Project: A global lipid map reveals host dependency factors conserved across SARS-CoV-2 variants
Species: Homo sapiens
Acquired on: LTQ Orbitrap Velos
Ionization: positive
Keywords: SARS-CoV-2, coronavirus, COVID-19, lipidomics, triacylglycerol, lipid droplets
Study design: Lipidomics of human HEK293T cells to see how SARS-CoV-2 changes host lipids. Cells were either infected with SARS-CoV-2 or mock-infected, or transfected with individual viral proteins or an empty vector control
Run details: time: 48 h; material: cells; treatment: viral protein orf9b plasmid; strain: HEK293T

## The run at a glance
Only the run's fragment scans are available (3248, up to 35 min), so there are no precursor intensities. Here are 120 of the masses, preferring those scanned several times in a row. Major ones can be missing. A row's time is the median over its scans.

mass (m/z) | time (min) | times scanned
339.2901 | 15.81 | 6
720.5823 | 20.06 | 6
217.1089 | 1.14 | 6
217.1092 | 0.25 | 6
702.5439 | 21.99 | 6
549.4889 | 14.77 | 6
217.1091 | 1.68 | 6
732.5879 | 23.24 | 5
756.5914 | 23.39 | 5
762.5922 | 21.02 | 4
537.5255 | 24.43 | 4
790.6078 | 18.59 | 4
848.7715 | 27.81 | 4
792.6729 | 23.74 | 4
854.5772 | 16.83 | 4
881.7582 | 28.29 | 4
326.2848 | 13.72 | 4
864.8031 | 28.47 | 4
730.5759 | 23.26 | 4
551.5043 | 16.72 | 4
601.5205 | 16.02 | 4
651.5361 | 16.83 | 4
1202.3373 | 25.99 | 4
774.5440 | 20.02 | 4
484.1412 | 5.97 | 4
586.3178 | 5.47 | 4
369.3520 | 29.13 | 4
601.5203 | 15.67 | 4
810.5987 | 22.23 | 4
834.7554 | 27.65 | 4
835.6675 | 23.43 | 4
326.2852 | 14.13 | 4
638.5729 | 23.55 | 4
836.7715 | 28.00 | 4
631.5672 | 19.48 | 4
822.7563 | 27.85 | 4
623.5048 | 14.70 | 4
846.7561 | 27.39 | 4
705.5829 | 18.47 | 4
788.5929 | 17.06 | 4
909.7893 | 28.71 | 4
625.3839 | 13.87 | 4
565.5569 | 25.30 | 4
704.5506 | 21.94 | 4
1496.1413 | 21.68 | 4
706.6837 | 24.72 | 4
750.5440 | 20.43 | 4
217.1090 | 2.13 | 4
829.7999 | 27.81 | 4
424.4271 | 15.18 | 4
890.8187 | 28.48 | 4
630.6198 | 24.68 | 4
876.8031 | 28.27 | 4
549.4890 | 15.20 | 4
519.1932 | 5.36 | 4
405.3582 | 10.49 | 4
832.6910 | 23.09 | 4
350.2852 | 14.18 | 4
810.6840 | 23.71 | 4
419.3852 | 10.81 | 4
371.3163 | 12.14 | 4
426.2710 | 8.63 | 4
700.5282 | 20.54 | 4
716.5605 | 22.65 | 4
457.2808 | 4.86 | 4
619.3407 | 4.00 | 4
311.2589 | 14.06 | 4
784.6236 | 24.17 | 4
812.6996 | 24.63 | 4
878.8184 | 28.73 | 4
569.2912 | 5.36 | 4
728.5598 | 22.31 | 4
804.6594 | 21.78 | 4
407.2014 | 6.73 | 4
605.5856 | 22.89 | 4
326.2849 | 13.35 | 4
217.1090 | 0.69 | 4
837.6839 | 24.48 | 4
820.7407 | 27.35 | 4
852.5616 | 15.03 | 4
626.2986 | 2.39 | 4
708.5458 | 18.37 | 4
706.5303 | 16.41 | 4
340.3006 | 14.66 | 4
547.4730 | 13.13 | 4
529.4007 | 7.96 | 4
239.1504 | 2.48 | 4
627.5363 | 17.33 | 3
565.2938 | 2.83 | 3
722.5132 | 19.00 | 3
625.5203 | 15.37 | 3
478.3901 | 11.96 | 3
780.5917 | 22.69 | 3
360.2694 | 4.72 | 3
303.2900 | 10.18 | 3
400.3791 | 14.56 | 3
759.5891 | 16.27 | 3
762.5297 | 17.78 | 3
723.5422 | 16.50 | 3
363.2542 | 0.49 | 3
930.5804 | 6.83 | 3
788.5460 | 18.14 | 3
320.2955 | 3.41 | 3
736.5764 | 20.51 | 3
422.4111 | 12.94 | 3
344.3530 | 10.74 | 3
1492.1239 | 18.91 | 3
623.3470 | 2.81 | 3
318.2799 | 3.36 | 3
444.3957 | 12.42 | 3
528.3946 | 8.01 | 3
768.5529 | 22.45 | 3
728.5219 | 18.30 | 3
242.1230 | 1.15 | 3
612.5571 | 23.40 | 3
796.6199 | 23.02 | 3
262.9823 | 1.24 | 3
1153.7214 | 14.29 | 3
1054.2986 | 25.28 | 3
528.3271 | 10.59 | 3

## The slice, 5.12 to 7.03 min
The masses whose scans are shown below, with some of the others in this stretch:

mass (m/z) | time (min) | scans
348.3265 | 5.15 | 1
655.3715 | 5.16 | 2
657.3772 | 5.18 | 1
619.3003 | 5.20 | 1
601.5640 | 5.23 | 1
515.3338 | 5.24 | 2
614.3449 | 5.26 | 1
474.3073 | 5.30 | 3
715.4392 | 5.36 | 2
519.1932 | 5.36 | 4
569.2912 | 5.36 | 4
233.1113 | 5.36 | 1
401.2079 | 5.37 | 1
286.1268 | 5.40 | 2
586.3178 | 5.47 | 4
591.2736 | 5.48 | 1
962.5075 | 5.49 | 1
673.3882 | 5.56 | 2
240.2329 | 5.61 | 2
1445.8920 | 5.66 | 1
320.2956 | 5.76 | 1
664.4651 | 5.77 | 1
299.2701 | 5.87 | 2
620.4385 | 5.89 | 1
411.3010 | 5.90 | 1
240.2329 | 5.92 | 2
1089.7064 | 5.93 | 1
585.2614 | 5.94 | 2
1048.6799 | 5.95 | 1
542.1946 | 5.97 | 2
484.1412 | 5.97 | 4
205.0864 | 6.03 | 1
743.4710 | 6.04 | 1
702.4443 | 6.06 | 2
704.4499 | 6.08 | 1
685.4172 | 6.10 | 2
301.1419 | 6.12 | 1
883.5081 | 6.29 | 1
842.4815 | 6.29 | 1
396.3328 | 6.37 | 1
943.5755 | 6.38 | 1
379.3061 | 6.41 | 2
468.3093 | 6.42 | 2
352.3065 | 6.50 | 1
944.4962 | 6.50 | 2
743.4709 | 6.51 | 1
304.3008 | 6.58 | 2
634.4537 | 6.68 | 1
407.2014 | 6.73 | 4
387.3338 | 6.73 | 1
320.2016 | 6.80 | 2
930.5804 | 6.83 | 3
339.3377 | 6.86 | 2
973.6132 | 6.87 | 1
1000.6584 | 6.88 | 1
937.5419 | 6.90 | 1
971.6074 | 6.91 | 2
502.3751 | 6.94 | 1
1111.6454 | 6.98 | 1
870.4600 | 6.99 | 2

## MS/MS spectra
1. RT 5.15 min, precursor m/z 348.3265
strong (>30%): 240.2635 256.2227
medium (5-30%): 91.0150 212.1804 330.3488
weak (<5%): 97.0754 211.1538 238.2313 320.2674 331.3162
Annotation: Best ion formula, uncertain: C23H42NO+. A better scan would help confirm this. Some main peaks are unassigned, so the spectrum may be mixed.

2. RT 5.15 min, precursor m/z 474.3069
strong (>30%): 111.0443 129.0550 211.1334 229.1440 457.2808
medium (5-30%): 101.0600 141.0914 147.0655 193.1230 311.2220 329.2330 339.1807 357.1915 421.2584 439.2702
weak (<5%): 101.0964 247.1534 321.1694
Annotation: The ion is C24H44NO8+.
Annotated peaks:
  457.2808: C24H41O8+ (NH3 lost)
  439.2702: C24H39O7+ (H2O + NH3 lost)
  421.2584: C24H37O6+ (2 H2O + NH3 lost)
  357.1915: C18H29O7+
  329.2330: C18H33O5+
  311.2220: C18H31O4+
  229.1440: C12H21O4+
  211.1334: C12H19O3+
  193.1230: C12H17O2+
  147.0655: C6H11O4+
  141.0914: C8H13O2+
  129.0550: C6H9O3+
  111.0443: C6H7O2+
  101.0600: C5H9O2+

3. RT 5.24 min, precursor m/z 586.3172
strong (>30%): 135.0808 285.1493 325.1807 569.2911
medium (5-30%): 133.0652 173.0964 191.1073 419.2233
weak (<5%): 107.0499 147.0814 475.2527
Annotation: Tentatively CC(C)(c1ccc(O)cc1)c1ccc(OCC(O)COc2ccc(C(C)(C)c3ccc(OCC4CO4)cc3)cc2)cc1 or a related isomer (C36H40O6, [M+NH4]+). Likely class: Benzene and substituted derivatives.
Chance of each structure for C36H40O6 [M+NH4]+:
  CC(C)(c1ccc(O)cc1)c1ccc(OCC(O)COc2ccc(C(C)(C)c3ccc(OCC4CO4)cc3)cc2)cc1, p=0.39
  CC1(C)c2ccc(cc2)OCC(O)COc2ccc(cc2)C(C)(C)c2ccc(cc2)OCC(O)COc2ccc1cc2, p=0.32
  none of these, p=0.29
Annotated peaks:
  569.2911: C36H41O6+ (NH3 lost)
  419.2233: C27H31O4+
  325.1807: C21H25O3+
  285.1493: C18H21O3+
  191.1073: C12H15O2+
  173.0964: C12H13O+
  135.0808: C9H11O+
  133.0652: C9H9O+

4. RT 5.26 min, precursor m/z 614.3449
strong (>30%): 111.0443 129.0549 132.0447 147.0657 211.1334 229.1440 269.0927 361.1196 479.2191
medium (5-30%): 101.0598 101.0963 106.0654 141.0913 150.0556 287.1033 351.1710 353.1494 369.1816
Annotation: By mass alone: 147.0657 C6H11O4+, 141.0913 C8H13O2+, 129.0549 C6H9O3+, 111.0443 C6H7O2+, 106.0654 C7H8N+, 101.0963 C6H13O+, 101.0598 C5H9O2+. Candidate ion formulas, none certain: C33H48N3O8+ 0.33. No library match.

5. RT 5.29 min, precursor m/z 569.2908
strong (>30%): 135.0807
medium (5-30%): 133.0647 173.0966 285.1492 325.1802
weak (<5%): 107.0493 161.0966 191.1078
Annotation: Tentatively CC(C)(c1ccc(O)cc1)c1ccc(OCC(O)COc2ccc(C(C)(C)c3ccc(OCC4CO4)cc3)cc2)cc1 or a related isomer (C36H40O6, [M+H]+). Likely class: Benzene and substituted derivatives.
Annotated peaks:
  325.1802: C21H25O3+
  285.1492: C18H21O3+
  173.0966: C12H13O+
  135.0807: C9H11O+
  133.0647: C9H9O+

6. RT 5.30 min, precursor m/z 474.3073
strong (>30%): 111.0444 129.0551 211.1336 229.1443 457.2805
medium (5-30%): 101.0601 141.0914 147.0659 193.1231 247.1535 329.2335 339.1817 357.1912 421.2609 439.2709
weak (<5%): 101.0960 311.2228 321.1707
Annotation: The ion is C24H44NO8+.
Annotated peaks:
  457.2805: C24H41O8+ (NH3 lost)
  439.2709: C24H39O7+ (H2O + NH3 lost)
  421.2609: C24H37O6+ (2 H2O + NH3 lost)
  357.1912: C18H29O7+
  329.2335: C18H33O5+
  311.2228: C18H31O4+
  229.1443: C12H21O4+
  211.1336: C12H19O3+
  193.1231: C12H17O2+
  147.0659: C6H11O4+
  141.0914: C8H13O2+
  129.0551: C6H9O3+
  111.0444: C6H7O2+
  101.0960: C6H13O+
  101.0601: C5H9O2+

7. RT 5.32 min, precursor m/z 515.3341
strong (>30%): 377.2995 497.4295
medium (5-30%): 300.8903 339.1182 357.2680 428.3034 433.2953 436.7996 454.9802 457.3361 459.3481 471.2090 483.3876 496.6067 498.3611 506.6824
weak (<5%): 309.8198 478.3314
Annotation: Best ion formula, uncertain: C26H47N2O8+. This ion alone may not settle the call. Some main peaks are unassigned, so the spectrum may be mixed.

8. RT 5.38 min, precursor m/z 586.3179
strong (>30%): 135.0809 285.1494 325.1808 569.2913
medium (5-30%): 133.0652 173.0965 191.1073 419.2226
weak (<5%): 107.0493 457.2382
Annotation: Tentatively CC(C)(c1ccc(O)cc1)c1ccc(OCC(O)COc2ccc(C(C)(C)c3ccc(OCC4CO4)cc3)cc2)cc1 or a related isomer (C36H40O6, [M+NH4]+). Likely class: Benzene and substituted derivatives.
Chance of each structure for C36H40O6 [M+NH4]+:
  CC(C)(c1ccc(O)cc1)c1ccc(OCC(O)COc2ccc(C(C)(C)c3ccc(OCC4CO4)cc3)cc2)cc1, p=0.39
  CC1(C)c2ccc(cc2)OCC(O)COc2ccc(cc2)C(C)(C)c2ccc(cc2)OCC(O)COc2ccc1cc2, p=0.32
  none of these, p=0.29
Annotated peaks:
  569.2913: C36H41O6+ (NH3 lost)
  419.2226: C27H31O4+
  325.1808: C21H25O3+
  285.1494: C18H21O3+
  191.1073: C12H15O2+
  173.0965: C12H13O+
  135.0809: C9H11O+
  133.0652: C9H9O+

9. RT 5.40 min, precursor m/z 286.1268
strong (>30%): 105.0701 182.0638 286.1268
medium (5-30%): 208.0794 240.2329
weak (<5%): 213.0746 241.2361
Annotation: Ion C17H20NOS+, likely [M+H]+ of C17H19NOS; structure open. Likely class: Benzene and substituted derivatives.
Annotated peaks:
  286.1268: precursor
  208.0794: C11H14NOS+ (C6H6 lost)
  182.0638: C9H12NOS+
  105.0701: C8H9+

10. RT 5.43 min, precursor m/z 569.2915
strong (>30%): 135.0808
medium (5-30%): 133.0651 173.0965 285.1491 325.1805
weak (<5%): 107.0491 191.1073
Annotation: Tentatively CC(C)(c1ccc(O)cc1)c1ccc(OCC(O)COc2ccc(C(C)(C)c3ccc(OCC4CO4)cc3)cc2)cc1 or a related isomer (C36H40O6, [M+H]+). Likely class: Benzene and substituted derivatives.
Annotated peaks:
  325.1805: C21H25O3+
  285.1491: C18H21O3+
  173.0965: C12H13O+
  135.0808: C9H11O+
  133.0651: C9H9O+
  107.0491: C7H7O+

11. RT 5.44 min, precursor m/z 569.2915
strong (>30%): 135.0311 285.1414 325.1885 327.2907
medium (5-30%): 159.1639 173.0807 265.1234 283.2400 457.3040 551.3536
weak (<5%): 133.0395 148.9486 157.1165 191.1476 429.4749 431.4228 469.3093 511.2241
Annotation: Best ion formula, uncertain: C36H41O6+. A better scan would help confirm this. Some main peaks are unassigned, so the spectrum may be mixed.

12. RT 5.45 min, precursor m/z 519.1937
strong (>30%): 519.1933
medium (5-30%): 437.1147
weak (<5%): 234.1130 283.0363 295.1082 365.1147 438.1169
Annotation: Candidate ion formulas, none certain: C20H31N4O12+ 0.32. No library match.

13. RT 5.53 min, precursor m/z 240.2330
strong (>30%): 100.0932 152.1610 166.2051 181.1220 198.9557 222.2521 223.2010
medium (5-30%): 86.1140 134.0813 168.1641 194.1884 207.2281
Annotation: Best ion formula, uncertain: C15H30NO+. A better scan would help confirm this. Some main peaks are unassigned, so the spectrum may be mixed.

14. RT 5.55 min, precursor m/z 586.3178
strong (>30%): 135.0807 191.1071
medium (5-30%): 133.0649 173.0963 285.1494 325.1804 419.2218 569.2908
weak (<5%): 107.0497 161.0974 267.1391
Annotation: [M+NH4]+ of C36H40O6; best candidate, uncertain: CC(C)(c1ccc(O)cc1)c1ccc(OCC(O)COc2ccc(C(C)(C)c3ccc(OCC4CO4)cc3)cc2)cc1. Likely class: Benzene and substituted derivatives.
Chance of each structure for C36H40O6 [M+NH4]+:
  CC(C)(c1ccc(O)cc1)c1ccc(OCC(O)COc2ccc(C(C)(C)c3ccc(OCC4CO4)cc3)cc2)cc1, p=0.57
  CC1(C)c2ccc(cc2)OCC(O)COc2ccc(cc2)C(C)(C)c2ccc(cc2)OCC(O)COc2ccc1cc2, p=0.12
  none of these, p=0.31
Annotated peaks:
  569.2908: C36H41O6+ (NH3 lost)
  419.2218: C27H31O4+
  325.1804: C21H25O3+
  285.1494: C18H21O3+
  191.1071: C12H15O2+
  173.0963: C12H13O+
  135.0807: C9H11O+
  133.0649: C9H9O+

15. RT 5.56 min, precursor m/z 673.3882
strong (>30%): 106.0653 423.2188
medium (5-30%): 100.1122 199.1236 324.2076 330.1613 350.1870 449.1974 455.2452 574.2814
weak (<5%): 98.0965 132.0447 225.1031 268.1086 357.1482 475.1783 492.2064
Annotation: By mass alone: 106.0653 C7H8N+, 100.1122 C6H14N+. No confident formula. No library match.

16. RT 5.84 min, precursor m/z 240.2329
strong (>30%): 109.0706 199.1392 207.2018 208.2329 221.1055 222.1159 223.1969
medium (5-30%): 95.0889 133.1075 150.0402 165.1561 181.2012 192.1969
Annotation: Best ion formula, uncertain: C15H30NO+. A better scan would help confirm this. Some main peaks are unassigned, so the spectrum may be mixed.

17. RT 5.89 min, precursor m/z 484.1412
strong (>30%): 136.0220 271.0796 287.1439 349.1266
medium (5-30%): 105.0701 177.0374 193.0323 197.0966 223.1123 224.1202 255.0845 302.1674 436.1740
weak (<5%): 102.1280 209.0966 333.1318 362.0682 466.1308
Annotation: By mass alone: 105.0701 C8H9+. Candidate ion formulas, none certain: C23H27NNaO7S+ 0.48. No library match.

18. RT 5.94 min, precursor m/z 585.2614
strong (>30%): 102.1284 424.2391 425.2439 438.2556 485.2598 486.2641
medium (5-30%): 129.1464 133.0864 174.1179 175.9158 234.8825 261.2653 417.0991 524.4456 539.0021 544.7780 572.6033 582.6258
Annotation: By mass alone: 133.0864 C6H13O3+, 102.1284 C6H16N+. No confident formula. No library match.

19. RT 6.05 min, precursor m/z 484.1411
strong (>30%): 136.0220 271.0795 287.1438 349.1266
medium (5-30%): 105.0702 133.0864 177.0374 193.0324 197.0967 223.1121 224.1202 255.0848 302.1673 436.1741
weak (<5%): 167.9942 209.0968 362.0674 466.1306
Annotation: Candidate ion formulas, none certain: C23H27NNaO7S+ 0.51. Top candidate: [M+Na]+ of C23H27NO7S. If C23H27NNaO7S+: assigned ions: 466.1306 C23H25NNaO6S+, 436.1741 C23H27NNaO6+, 362.0674 C15H17NNaO6S+, 223.1121 C16H15O+, 136.0220 C7H6NS+, 133.0864 C6H13O3+, 105.0702 C8H9+. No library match.

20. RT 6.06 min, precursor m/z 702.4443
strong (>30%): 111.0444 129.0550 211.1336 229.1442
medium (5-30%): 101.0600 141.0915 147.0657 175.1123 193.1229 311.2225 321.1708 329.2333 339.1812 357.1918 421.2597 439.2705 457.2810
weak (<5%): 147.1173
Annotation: Ion C36H64NO12+, likely [M+NH4]+ of C36H60O12; structure open.
Annotated peaks:
  457.2810: C24H41O8+
  439.2705: C24H39O7+
  421.2597: C24H37O6+
  357.1918: C18H29O7+
  339.1812: C18H27O6+
  329.2333: C18H33O5+
  321.1708: C18H25O5+
  311.2225: C18H31O4+
  229.1442: C12H21O4+
  211.1336: C12H19O3+
  193.1229: C12H17O2+
  175.1123: C12H15O+
  147.1173: C11H15+
  147.0657: C6H11O4+
  141.0915: C8H13O2+
  129.0550: C6H9O3+
  111.0444: C6H7O2+
  101.0600: C5H9O2+

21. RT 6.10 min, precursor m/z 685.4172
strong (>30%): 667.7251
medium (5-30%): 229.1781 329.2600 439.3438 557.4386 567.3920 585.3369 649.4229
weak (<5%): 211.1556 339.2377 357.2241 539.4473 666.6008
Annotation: Elutes with scan 20, and the two masses fit one molecule, C36H60O12, as [M+NH4]+ there and [M+H]+ here. That would make the ion C36H61O12+.

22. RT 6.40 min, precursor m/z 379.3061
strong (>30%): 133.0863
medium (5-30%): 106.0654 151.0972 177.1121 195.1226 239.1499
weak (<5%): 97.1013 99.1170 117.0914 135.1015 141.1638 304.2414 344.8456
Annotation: Tentatively 2-[2-[2-[2-(2-decoxyethoxy)ethoxy]ethoxy]ethoxy]ethanol, CCCCCCCCCCOCCOCCOCCOCCOCCO or a related isomer (C20H42O6, [M+H]+). Likely class: Organooxygen compounds.
Annotated peaks:
  239.1499: C10H23O6+
  195.1226: C8H19O5+
  177.1121: C8H17O4+
  151.0972: C6H15O4+
  141.1638: C10H21+
  133.0863: C6H13O3+

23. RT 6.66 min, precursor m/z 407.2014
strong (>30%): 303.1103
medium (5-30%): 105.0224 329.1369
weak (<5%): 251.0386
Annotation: The ion is C29H27O2+. A better scan would help confirm this. Some main peaks are unassigned, so the spectrum may be mixed.

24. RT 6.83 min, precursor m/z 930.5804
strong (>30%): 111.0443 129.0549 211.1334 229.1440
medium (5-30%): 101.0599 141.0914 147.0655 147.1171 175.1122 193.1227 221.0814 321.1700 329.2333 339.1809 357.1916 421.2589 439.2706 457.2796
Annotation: Ion C48H84NO16+, likely [M+NH4]+ of C48H80O16; structure open.
Annotated peaks:
  457.2796: C24H41O8+
  439.2706: C24H39O7+
  421.2589: C24H37O6+
  357.1916: C18H29O7+
  339.1809: C18H27O6+
  329.2333: C18H33O5+
  321.1700: C18H25O5+
  229.1440: C12H21O4+
  221.0814: C12H13O4+
  211.1334: C12H19O3+
  193.1227: C12H17O2+
  175.1122: C12H15O+
  147.1171: C11H15+
  147.0655: C6H11O4+
  141.0914: C8H13O2+
  129.0549: C6H9O3+
  111.0443: C6H7O2+
  101.0599: C5H9O2+

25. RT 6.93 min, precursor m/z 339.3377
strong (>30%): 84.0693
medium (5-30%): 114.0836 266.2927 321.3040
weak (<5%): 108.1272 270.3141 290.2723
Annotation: Best ion formula, uncertain: C21H43N2O+. A better scan would help confirm this.

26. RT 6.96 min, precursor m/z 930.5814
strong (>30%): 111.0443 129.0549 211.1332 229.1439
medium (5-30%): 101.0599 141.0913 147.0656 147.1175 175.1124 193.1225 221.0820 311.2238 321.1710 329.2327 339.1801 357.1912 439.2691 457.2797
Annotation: Ion C48H84NO16+, likely [M+NH4]+ of C48H80O16; structure open.
Annotated peaks:
  457.2797: C24H41O8+
  439.2691: C24H39O7+
  357.1912: C18H29O7+
  339.1801: C18H27O6+
  329.2327: C18H33O5+
  321.1710: C18H25O5+
  229.1439: C12H21O4+
  221.0820: C12H13O4+
  211.1332: C12H19O3+
  193.1225: C12H17O2+
  175.1124: C12H15O+
  147.1175: C11H15+
  147.0656: C6H11O4+
  141.0913: C8H13O2+
  129.0549: C6H9O3+
  111.0443: C6H7O2+
  101.0599: C5H9O2+

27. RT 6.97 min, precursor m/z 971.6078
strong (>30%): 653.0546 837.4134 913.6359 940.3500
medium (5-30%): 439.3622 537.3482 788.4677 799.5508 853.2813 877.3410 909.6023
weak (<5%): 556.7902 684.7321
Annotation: Best ion formula, uncertain: C50H87N2O16+. This ion alone may not settle the call. Some main peaks are unassigned, so the spectrum may be mixed.

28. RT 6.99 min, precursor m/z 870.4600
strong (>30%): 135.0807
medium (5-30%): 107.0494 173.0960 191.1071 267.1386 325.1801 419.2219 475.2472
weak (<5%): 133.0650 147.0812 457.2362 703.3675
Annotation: Ion C54H64NO9+, likely [M+NH4]+ of C54H60O9; structure open.
Chance of each structure for C54H60O9 [M+NH4]+:
  CC(C)(c1ccc(O)cc1)c1ccc(OCC(O)COc2ccc(C(C)(C)c3ccc(OCC(O)COc4ccc(C(C)(C)c5ccc(OCC6CO6)cc5)cc4)cc3)cc2)cc1 (in silico), p=0.20
  CC1(C)c2ccc(cc2)OCC(O)COc2ccc(cc2)C(C)(C)c2ccc(cc2)OCC(O)COc2ccc(cc2)C(C)(C)c2ccc(cc2)OCC(O)COc2ccc1cc2, p=0.04
  none of these, p=0.76
Annotated peaks:
  419.2219: C27H31O4+
  325.1801: C21H25O3+
  267.1386: C18H19O2+
  191.1071: C12H15O2+
  173.0960: C12H13O+
  135.0807: C9H11O+
  107.0494: C7H7O+

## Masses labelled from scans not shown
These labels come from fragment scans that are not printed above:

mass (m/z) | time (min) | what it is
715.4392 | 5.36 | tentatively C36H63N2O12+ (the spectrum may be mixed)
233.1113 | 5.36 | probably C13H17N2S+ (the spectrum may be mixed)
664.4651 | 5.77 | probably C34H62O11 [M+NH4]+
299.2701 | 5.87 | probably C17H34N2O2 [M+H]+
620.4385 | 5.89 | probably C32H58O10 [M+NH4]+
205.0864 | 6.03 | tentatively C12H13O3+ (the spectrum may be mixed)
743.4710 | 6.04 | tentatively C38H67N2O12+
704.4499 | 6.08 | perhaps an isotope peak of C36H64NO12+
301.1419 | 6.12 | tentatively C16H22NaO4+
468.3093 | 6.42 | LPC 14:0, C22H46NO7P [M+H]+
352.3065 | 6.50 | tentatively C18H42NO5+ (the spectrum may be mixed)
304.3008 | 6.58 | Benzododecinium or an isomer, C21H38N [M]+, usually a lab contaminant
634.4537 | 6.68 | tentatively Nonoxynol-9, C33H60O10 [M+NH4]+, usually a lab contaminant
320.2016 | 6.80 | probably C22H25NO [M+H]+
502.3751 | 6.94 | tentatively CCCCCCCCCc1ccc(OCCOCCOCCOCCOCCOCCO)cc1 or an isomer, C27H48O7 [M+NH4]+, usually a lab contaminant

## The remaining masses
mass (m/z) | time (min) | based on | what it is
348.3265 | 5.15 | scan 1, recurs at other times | tentatively C23H42NO+ (the spectrum may be mixed) (perhaps background, or a peak's tail)
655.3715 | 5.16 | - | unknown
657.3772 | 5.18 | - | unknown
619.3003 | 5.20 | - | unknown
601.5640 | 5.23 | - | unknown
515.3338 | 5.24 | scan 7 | tentatively C26H47N2O8+ (the spectrum may be mixed)
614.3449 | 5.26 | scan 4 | unknown
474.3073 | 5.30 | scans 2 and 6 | C24H44NO8+
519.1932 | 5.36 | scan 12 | unknown
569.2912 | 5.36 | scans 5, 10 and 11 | tentatively CC(C)(c1ccc(O)cc1)c1ccc(OCC(O)COc2ccc(C(C)(C)c3ccc(OCC4CO4)cc3)cc2)cc1 or an isomer, C36H40O6 [M+H]+, usually a lab contaminant
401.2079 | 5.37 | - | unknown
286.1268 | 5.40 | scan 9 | probably C17H19NOS [M+H]+
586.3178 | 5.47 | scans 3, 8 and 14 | tentatively CC(C)(c1ccc(O)cc1)c1ccc(OCC(O)COc2ccc(C(C)(C)c3ccc(OCC4CO4)cc3)cc2)cc1 or an isomer, C36H40O6 [M+NH4]+, usually a lab contaminant
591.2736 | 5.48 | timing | probably [M+Na]+ of the molecule that gives 586.3178 (C36H40O6), usually a lab contaminant
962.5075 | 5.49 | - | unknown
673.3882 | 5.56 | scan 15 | unknown
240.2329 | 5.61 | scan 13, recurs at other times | tentatively C15H30NO+ (the spectrum may be mixed) (perhaps background, or a peak's tail)
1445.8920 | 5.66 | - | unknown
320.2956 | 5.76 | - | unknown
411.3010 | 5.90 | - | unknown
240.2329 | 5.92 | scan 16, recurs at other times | tentatively C15H30NO+ (the spectrum may be mixed) (perhaps background, or a peak's tail)
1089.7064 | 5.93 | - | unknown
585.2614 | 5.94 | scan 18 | unknown
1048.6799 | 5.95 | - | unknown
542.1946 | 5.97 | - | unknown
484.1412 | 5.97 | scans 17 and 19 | unknown
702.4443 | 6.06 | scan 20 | probably C36H60O12 [M+NH4]+
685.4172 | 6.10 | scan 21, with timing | probably [M+H]+ of the molecule that gives 702.4443 (C36H60O12)
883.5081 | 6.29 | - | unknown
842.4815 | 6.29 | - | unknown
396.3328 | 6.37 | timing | probably [M+NH4]+ of the molecule that gives 379.3061 (C20H42O6), usually a lab contaminant
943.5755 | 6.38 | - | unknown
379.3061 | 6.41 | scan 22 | tentatively 2-[2-[2-[2-(2-decoxyethoxy)ethoxy]ethoxy]ethoxy]ethanol or an isomer, C20H42O6 [M+H]+, usually a lab contaminant
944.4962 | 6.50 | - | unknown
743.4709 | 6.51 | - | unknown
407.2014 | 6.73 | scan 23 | probably C29H27O2+ (the spectrum may be mixed)
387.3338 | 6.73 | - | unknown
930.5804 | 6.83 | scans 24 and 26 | probably C48H80O16 [M+NH4]+
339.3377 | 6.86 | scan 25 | tentatively C21H43N2O+
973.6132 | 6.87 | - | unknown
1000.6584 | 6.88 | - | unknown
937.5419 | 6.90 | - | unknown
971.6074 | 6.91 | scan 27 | tentatively C50H87N2O16+ (the spectrum may be mixed)
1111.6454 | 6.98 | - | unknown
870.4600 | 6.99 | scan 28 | probably C54H60O9 [M+NH4]+

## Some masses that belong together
- At 5.47 min, 2 masses probably come from one molecule, tentatively CC(C)(c1ccc(O)cc1)c1ccc(OCC(O)COc2ccc(C(C)(C)c3ccc(OCC4CO4)cc3)cc2)cc1 or an isomer (C36H40O6), usually a lab contaminant: 586.3178 [M+NH4]+ and 591.2736 [M+Na]+.
- At 6.06 min, 2 masses probably come from one molecule, C36H60O12: 702.4443 [M+NH4]+ and 685.4172 [M+H]+.
- At 6.41 min, 2 masses probably come from one molecule, tentatively 2-[2-[2-[2-(2-decoxyethoxy)ethoxy]ethoxy]ethoxy]ethanol or an isomer (C20H42O6), usually a lab contaminant: 379.3061 [M+H]+ and 396.3328 [M+NH4]+.